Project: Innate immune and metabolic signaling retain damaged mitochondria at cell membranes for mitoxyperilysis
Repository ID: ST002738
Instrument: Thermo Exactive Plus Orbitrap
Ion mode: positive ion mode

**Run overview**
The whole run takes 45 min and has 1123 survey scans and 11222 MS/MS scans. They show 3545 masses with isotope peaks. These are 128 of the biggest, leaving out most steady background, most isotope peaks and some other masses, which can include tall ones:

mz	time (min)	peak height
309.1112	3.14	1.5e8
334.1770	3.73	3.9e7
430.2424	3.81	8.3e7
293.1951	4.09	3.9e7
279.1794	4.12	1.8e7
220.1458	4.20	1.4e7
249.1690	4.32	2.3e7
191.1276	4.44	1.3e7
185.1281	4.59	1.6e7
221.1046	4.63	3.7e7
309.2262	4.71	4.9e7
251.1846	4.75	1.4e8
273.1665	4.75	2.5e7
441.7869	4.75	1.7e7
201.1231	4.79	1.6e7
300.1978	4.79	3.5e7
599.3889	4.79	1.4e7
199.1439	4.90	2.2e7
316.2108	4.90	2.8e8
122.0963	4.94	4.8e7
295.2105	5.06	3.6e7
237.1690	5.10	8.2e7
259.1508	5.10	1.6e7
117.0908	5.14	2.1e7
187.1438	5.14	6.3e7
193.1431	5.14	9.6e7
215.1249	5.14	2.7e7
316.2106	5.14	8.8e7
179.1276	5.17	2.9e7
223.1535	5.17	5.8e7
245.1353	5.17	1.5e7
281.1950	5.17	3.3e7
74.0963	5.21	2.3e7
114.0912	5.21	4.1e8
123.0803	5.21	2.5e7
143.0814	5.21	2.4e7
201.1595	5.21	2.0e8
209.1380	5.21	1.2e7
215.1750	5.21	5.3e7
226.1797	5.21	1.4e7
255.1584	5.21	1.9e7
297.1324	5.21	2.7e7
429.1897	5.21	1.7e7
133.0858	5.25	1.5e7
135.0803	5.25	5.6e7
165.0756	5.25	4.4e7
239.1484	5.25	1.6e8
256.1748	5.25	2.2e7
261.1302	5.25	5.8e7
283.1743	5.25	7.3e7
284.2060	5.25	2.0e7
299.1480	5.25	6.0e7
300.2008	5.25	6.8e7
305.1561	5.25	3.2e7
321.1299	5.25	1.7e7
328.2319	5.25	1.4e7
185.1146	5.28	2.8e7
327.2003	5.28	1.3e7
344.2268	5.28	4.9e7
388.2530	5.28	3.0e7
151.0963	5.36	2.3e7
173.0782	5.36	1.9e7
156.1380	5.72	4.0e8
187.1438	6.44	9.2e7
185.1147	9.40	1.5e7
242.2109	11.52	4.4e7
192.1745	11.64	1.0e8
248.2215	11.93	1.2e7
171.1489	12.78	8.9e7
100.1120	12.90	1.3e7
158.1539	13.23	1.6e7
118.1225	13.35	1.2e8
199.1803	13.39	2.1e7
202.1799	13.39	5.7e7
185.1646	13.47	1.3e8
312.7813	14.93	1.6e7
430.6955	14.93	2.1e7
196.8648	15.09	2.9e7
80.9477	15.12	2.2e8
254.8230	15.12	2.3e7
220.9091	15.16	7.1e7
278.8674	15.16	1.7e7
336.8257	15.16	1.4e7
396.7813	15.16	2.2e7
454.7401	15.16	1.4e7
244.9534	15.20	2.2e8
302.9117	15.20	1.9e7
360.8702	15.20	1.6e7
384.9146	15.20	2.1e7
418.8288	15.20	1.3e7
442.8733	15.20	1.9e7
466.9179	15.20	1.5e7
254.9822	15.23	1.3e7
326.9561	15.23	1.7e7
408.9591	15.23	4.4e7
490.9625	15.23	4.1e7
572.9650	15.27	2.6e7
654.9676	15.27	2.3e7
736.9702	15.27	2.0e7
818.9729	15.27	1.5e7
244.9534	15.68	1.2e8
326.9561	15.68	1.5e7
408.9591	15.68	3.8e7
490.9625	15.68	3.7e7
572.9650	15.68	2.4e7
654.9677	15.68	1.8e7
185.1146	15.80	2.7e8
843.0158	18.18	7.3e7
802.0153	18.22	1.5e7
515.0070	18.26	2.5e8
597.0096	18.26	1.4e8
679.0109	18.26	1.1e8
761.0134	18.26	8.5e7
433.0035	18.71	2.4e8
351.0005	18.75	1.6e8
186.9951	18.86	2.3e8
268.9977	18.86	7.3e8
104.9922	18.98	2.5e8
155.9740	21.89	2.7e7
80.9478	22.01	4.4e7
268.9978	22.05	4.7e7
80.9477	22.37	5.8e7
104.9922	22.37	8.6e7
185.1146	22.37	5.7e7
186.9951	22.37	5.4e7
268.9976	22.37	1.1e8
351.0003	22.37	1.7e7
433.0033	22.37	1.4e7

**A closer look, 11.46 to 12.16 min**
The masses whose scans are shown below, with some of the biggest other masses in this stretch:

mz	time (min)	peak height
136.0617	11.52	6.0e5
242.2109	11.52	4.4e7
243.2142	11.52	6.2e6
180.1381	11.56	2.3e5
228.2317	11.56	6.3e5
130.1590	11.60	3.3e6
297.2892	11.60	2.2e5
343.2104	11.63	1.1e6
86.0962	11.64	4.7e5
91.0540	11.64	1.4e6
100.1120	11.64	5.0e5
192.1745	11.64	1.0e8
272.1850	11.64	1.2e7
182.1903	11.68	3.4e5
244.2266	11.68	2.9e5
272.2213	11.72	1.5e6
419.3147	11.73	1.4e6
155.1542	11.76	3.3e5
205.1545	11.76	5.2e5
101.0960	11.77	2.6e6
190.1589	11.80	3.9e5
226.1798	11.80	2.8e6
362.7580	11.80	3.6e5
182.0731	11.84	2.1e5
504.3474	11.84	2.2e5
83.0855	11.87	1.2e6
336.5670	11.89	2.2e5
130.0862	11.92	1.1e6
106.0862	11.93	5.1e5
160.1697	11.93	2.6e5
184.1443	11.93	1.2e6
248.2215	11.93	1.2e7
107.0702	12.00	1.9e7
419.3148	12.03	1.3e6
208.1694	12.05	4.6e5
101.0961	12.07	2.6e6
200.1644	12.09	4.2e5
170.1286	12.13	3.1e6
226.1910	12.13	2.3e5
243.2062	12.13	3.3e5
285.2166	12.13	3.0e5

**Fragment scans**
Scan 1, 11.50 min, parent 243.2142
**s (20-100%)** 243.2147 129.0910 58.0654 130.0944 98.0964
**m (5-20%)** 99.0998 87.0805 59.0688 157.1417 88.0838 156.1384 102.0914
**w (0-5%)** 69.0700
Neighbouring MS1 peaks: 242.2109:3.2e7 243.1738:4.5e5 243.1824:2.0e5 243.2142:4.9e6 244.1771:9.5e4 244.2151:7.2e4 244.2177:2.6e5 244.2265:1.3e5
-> Ion formula C14H28NO2+; adduct and structure open. What was isolated is the M+1 isotope of that ion. Confidence 0.97.

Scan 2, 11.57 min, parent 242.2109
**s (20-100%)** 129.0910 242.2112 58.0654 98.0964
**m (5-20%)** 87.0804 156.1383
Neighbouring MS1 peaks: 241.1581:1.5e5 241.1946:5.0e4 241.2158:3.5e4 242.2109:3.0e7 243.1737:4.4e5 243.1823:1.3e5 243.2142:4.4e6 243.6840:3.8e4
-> Ion formula C14H28NO2+; adduct and structure open. Confidence 0.99.
Peak formulas, by exact mass:
- 242.2112: precursor
- 156.1383: C9H18NO+ (loss of C5H10O)
- 129.0910: C7H13O2+
- 98.0964: C6H12N+
- 87.0804: C5H11O+
- 58.0654: C3H8N+

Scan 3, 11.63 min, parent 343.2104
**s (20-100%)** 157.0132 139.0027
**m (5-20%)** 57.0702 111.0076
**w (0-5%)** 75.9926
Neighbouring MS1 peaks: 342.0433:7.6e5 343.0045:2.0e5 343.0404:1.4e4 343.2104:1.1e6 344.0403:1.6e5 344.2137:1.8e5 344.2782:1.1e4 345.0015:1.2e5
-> [M+H]+ of C18H30O6; a weak lead is tributyl (Z)-prop-1-ene-1,2,3-tricarboxylate, CCCCOC(=O)C=C(CC(=O)OCCCC)C(=O)OCCCC or something close to it. Confidence 0.53. Likely class: Carboxylic acids and derivatives.
Peak formulas, by exact mass:
- 157.0132: C6H5O5+
- 111.0076: C5H3O3+
- 57.0702: C4H9+

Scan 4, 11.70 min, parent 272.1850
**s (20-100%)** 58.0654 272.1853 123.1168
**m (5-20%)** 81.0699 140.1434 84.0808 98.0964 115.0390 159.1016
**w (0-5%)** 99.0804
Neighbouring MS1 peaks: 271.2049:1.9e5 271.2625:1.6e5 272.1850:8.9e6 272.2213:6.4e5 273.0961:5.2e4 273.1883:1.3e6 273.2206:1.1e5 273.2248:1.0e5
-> Ion formula C14H26NO4+; adduct and structure open. Confidence 1.00. Likely class: Fatty Acyls.
Peak formulas, by exact mass:
- 272.1853: precursor
- 159.1016: C8H15O3+
- 140.1434: C9H18N+
- 123.1168: C9H15+
- 115.0390: C5H7O3+
- 99.0804: C6H11O+
- 98.0964: C6H12N+
- 84.0808: C5H10N+
- 81.0699: C6H9+
- 58.0654: C3H8N+

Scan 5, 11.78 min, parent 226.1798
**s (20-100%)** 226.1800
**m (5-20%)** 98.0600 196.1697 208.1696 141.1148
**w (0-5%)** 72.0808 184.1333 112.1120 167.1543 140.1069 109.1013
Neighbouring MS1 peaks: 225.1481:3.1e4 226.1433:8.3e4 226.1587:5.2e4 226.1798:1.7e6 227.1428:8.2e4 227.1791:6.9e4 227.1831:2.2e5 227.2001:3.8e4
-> Ion C13H24NO2+, likely [M+H]+ of C13H23NO2; structure open. Confidence 0.97.
Peak formulas, by exact mass:
- 226.1800: precursor
- 208.1696: C13H22NO+ (loss of H2O)
- 196.1697: C12H22NO+ (loss of CH2O)
- 184.1333: C10H18NO2+ (loss of C3H6)
- 140.1069: C8H14NO+ (loss of C5H10O)
- 112.1120: C7H14N+
- 109.1013: C8H13+
- 98.0600: C5H8NO+
- 72.0808: C4H10N+

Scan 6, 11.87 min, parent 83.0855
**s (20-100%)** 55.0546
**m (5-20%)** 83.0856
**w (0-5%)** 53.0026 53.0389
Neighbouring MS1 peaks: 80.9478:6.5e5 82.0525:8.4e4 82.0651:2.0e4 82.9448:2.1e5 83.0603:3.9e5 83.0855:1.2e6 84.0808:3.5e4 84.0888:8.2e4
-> Ion formula C6H11+; adduct and structure open. Confidence 0.99.
Peak formulas, by exact mass:
- 83.0856: precursor
- 55.0546: C4H7+ (loss of C2H4)
- 53.0389: C4H5+ (loss of C2H6)

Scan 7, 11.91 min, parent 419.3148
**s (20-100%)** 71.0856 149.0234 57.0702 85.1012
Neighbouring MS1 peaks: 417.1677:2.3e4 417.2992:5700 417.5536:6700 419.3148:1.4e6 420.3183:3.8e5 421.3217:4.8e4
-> Precursor ion composition C26H43O4+; no structure assigned.
Peak formulas, by exact mass:
- 149.0234: C8H5O3+
- 85.1012: C6H13+
- 71.0856: C5H11+
- 57.0702: C4H9+

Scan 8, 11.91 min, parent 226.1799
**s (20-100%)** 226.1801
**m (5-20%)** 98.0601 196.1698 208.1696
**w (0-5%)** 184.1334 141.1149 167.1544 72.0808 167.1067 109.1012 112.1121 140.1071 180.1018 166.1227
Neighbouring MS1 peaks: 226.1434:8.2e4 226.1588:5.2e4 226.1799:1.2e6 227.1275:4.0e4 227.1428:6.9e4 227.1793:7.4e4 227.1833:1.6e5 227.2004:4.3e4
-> Ion C13H24NO2+, likely [M+H]+ of C13H23NO2; structure open. Confidence 0.97.
Peak formulas, by exact mass:
- 226.1801: precursor
- 208.1696: C13H22NO+ (loss of H2O)
- 196.1698: C12H22NO+ (loss of CH2O)
- 184.1334: C10H18NO2+ (loss of C3H6)
- 167.1067: C10H15O2+ (loss of C3H9N)
- 166.1227: C10H16NO+ (loss of C3H8O)
- 140.1071: C8H14NO+ (loss of C5H10O)
- 112.1121: C7H14N+
- 109.1012: C8H13+
- 98.0601: C5H8NO+
- 72.0808: C4H10N+

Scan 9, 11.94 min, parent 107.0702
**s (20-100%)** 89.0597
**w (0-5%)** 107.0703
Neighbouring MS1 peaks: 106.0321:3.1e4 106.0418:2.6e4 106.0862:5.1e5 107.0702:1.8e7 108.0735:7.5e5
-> Ion C4H11O3+, likely [M+H]+ of C4H10O3; structure open. Confidence 0.97. Likely class: Organooxygen compounds.
Peak formulas, by exact mass:
- 107.0703: precursor
- 89.0597: C4H9O2+ (loss of H2O)
Chance of each structure for C4H10O3 [M+H]+:
- Diethylene glycol, OCCOCCO (0.62)
- something else (0.38)

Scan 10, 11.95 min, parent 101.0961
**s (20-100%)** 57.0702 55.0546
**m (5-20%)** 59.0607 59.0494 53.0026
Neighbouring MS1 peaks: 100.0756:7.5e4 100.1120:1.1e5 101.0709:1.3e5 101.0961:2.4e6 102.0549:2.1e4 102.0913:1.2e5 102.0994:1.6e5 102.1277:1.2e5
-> Ion C6H13O+, likely [M+H]+ of C6H12O; structure open. Confidence 0.91. Likely class: Organooxygen compounds.
Peak formulas, by exact mass:
- 59.0494: C3H7O+ (loss of C3H6)
- 57.0702: C4H9+ (loss of C2H4O)
- 55.0546: C4H7+ (loss of C2H6O)
Chance of each structure:
- n-Butyl vinyl ether, C=COCCCC as [M+H]+ (0.09)
- 2-Butoxyethanol, CCCCOCCO as [M+H-H2O]+ (0.04)
- 1-ethenoxy-2-methylpropane, C=COCC(C)C as [M+H]+ (0.04)
- 3-methylpentanal, CCC(C)CC=O as [M+H]+ (0.03)
- 3,3-Dimethylbutyraldehyde, CC(C)(C)CC=O as [M+H]+ (0.03)
- something else (0.77)

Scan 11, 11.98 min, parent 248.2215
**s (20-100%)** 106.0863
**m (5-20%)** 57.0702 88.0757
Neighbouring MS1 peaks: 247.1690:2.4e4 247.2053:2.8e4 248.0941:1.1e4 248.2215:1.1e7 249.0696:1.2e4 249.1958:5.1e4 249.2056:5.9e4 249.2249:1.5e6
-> Ion C13H30NO3+, likely [M+H]+ of C13H29NO3; structure open. Confidence 0.82. Likely class: Organonitrogen compounds.
Peak formulas, by exact mass:
- 106.0863: C4H12NO2+
- 88.0757: C4H10NO+
- 57.0702: C4H9+

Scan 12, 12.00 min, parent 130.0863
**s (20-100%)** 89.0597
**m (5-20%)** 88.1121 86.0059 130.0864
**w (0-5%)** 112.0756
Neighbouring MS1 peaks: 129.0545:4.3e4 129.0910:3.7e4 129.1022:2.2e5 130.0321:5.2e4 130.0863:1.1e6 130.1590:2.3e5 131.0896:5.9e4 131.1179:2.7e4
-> Ion formula C6H12NO2+; adduct and structure open. Confidence 0.98.
Peak formulas, by exact mass:
- 130.0864: precursor
- 112.0756: C6H10NO+ (loss of H2O)
- 89.0597: C4H9O2+ (loss of C2H3N)

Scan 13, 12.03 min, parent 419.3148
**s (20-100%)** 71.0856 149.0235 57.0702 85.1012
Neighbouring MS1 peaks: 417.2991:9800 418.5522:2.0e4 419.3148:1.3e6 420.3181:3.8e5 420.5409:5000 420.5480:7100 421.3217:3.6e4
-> Formula only (level 4): ion C26H43O4+; adduct uncertain.
Peak formulas, by exact mass:
- 149.0235: C8H5O3+
- 85.1012: C6H13+
- 71.0856: C5H11+
- 57.0702: C4H9+

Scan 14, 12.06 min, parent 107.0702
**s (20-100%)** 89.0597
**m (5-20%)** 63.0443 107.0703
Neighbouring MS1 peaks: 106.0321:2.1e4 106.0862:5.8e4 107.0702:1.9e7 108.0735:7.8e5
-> Ion formula C4H11O3+; adduct and structure open. Confidence 1.00.
Peak formulas, by exact mass:
- 107.0703: precursor
- 89.0597: C4H9O2+ (loss of H2O)
- 63.0443: C2H7O2+ (loss of C2H4O)
Chance of each structure for C4H10O3 [M+H]+:
- Diethylene glycol, OCCOCCO (0.11)
- 1,2,4-Butanetriol, OCCC(O)CO (0.06)
- 3-methoxypropane-1,2-diol, COCC(O)CO (0.03)
- something else (0.80)

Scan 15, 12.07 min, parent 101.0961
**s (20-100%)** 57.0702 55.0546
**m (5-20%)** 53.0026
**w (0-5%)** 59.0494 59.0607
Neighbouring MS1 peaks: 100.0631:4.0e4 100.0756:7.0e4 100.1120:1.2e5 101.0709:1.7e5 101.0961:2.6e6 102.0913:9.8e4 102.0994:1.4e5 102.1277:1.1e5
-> Ion C6H13O+, likely [M+H]+ of C6H12O; structure open. Confidence 0.91. Likely class: Organooxygen compounds.
Peak formulas, by exact mass:
- 59.0494: C3H7O+ (loss of C3H6)
- 57.0702: C4H9+ (loss of C2H4O)
- 55.0546: C4H7+ (loss of C2H6O)
Chance of each structure:
- n-Butyl vinyl ether, C=COCCCC as [M+H]+ (0.09)
- 2-Butoxyethanol, CCCCOCCO as [M+H-H2O]+ (0.04)
- 1-ethenoxy-2-methylpropane, C=COCC(C)C as [M+H]+ (0.04)
- 3-methylpentanal, CCC(C)CC=O as [M+H]+ (0.03)
- 3,3-Dimethylbutyraldehyde, CC(C)(C)CC=O as [M+H]+ (0.03)
- something else (0.77)

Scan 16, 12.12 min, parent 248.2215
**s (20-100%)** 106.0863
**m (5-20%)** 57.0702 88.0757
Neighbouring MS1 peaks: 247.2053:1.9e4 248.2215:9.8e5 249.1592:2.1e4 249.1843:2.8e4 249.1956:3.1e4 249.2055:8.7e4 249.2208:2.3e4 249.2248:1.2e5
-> Ion formula C13H30NO3+; adduct and structure open. Confidence 0.99. Likely class: Organonitrogen compounds.
Peak formulas, by exact mass:
- 106.0863: C4H12NO2+
- 88.0757: C4H10NO+
- 57.0702: C4H9+

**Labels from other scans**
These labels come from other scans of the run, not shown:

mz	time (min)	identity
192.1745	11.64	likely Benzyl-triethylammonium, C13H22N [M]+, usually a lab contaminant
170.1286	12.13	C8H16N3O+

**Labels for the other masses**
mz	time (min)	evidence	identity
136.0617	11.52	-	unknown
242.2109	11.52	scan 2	C14H28NO2+
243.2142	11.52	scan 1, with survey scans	probably an isotope peak of 242.2109
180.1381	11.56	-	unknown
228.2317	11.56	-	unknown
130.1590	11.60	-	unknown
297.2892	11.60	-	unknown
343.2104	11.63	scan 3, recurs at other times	tentatively tributyl (Z)-prop-1-ene-1,2,3-tricarboxylate or an isomer, C18H30O6 [M+H]+, usually a lab contaminant (perhaps background, or a peak's tail)
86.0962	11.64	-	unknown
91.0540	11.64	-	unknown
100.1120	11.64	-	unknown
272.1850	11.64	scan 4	C14H26NO4+
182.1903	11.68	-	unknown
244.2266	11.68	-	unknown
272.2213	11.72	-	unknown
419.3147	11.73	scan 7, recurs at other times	C26H43O4+ (perhaps background, or a peak's tail)
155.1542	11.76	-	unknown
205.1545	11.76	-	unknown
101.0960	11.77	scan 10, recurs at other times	probably C6H12O [M+H]+ (perhaps background, or a peak's tail)
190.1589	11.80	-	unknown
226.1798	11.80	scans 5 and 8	probably C13H23NO2 [M+H]+
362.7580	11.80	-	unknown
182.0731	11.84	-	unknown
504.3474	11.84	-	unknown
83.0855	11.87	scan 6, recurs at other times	C6H11+ (perhaps background, or a peak's tail)
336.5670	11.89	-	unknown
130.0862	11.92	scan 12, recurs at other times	C6H12NO2+ (perhaps background, or a peak's tail)
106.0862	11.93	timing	probably an in-source fragment of the molecule that gives 248.2215 (C13H29NO3)
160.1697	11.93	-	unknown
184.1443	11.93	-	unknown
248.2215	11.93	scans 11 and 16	probably C13H29NO3 [M+H]+
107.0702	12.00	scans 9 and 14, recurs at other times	probably C4H10O3 [M+H]+ (perhaps background, or a peak's tail)
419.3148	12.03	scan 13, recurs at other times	C26H43O4+ (perhaps background, or a peak's tail)
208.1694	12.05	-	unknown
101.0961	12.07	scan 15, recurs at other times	probably C6H12O [M+H]+ (perhaps background, or a peak's tail)
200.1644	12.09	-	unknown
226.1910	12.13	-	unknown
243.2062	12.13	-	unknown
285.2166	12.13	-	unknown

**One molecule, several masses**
- At 11.93 min, 2 masses probably come from one molecule, C13H29NO3: 248.2215 [M+H]+ and 106.0862 fragment.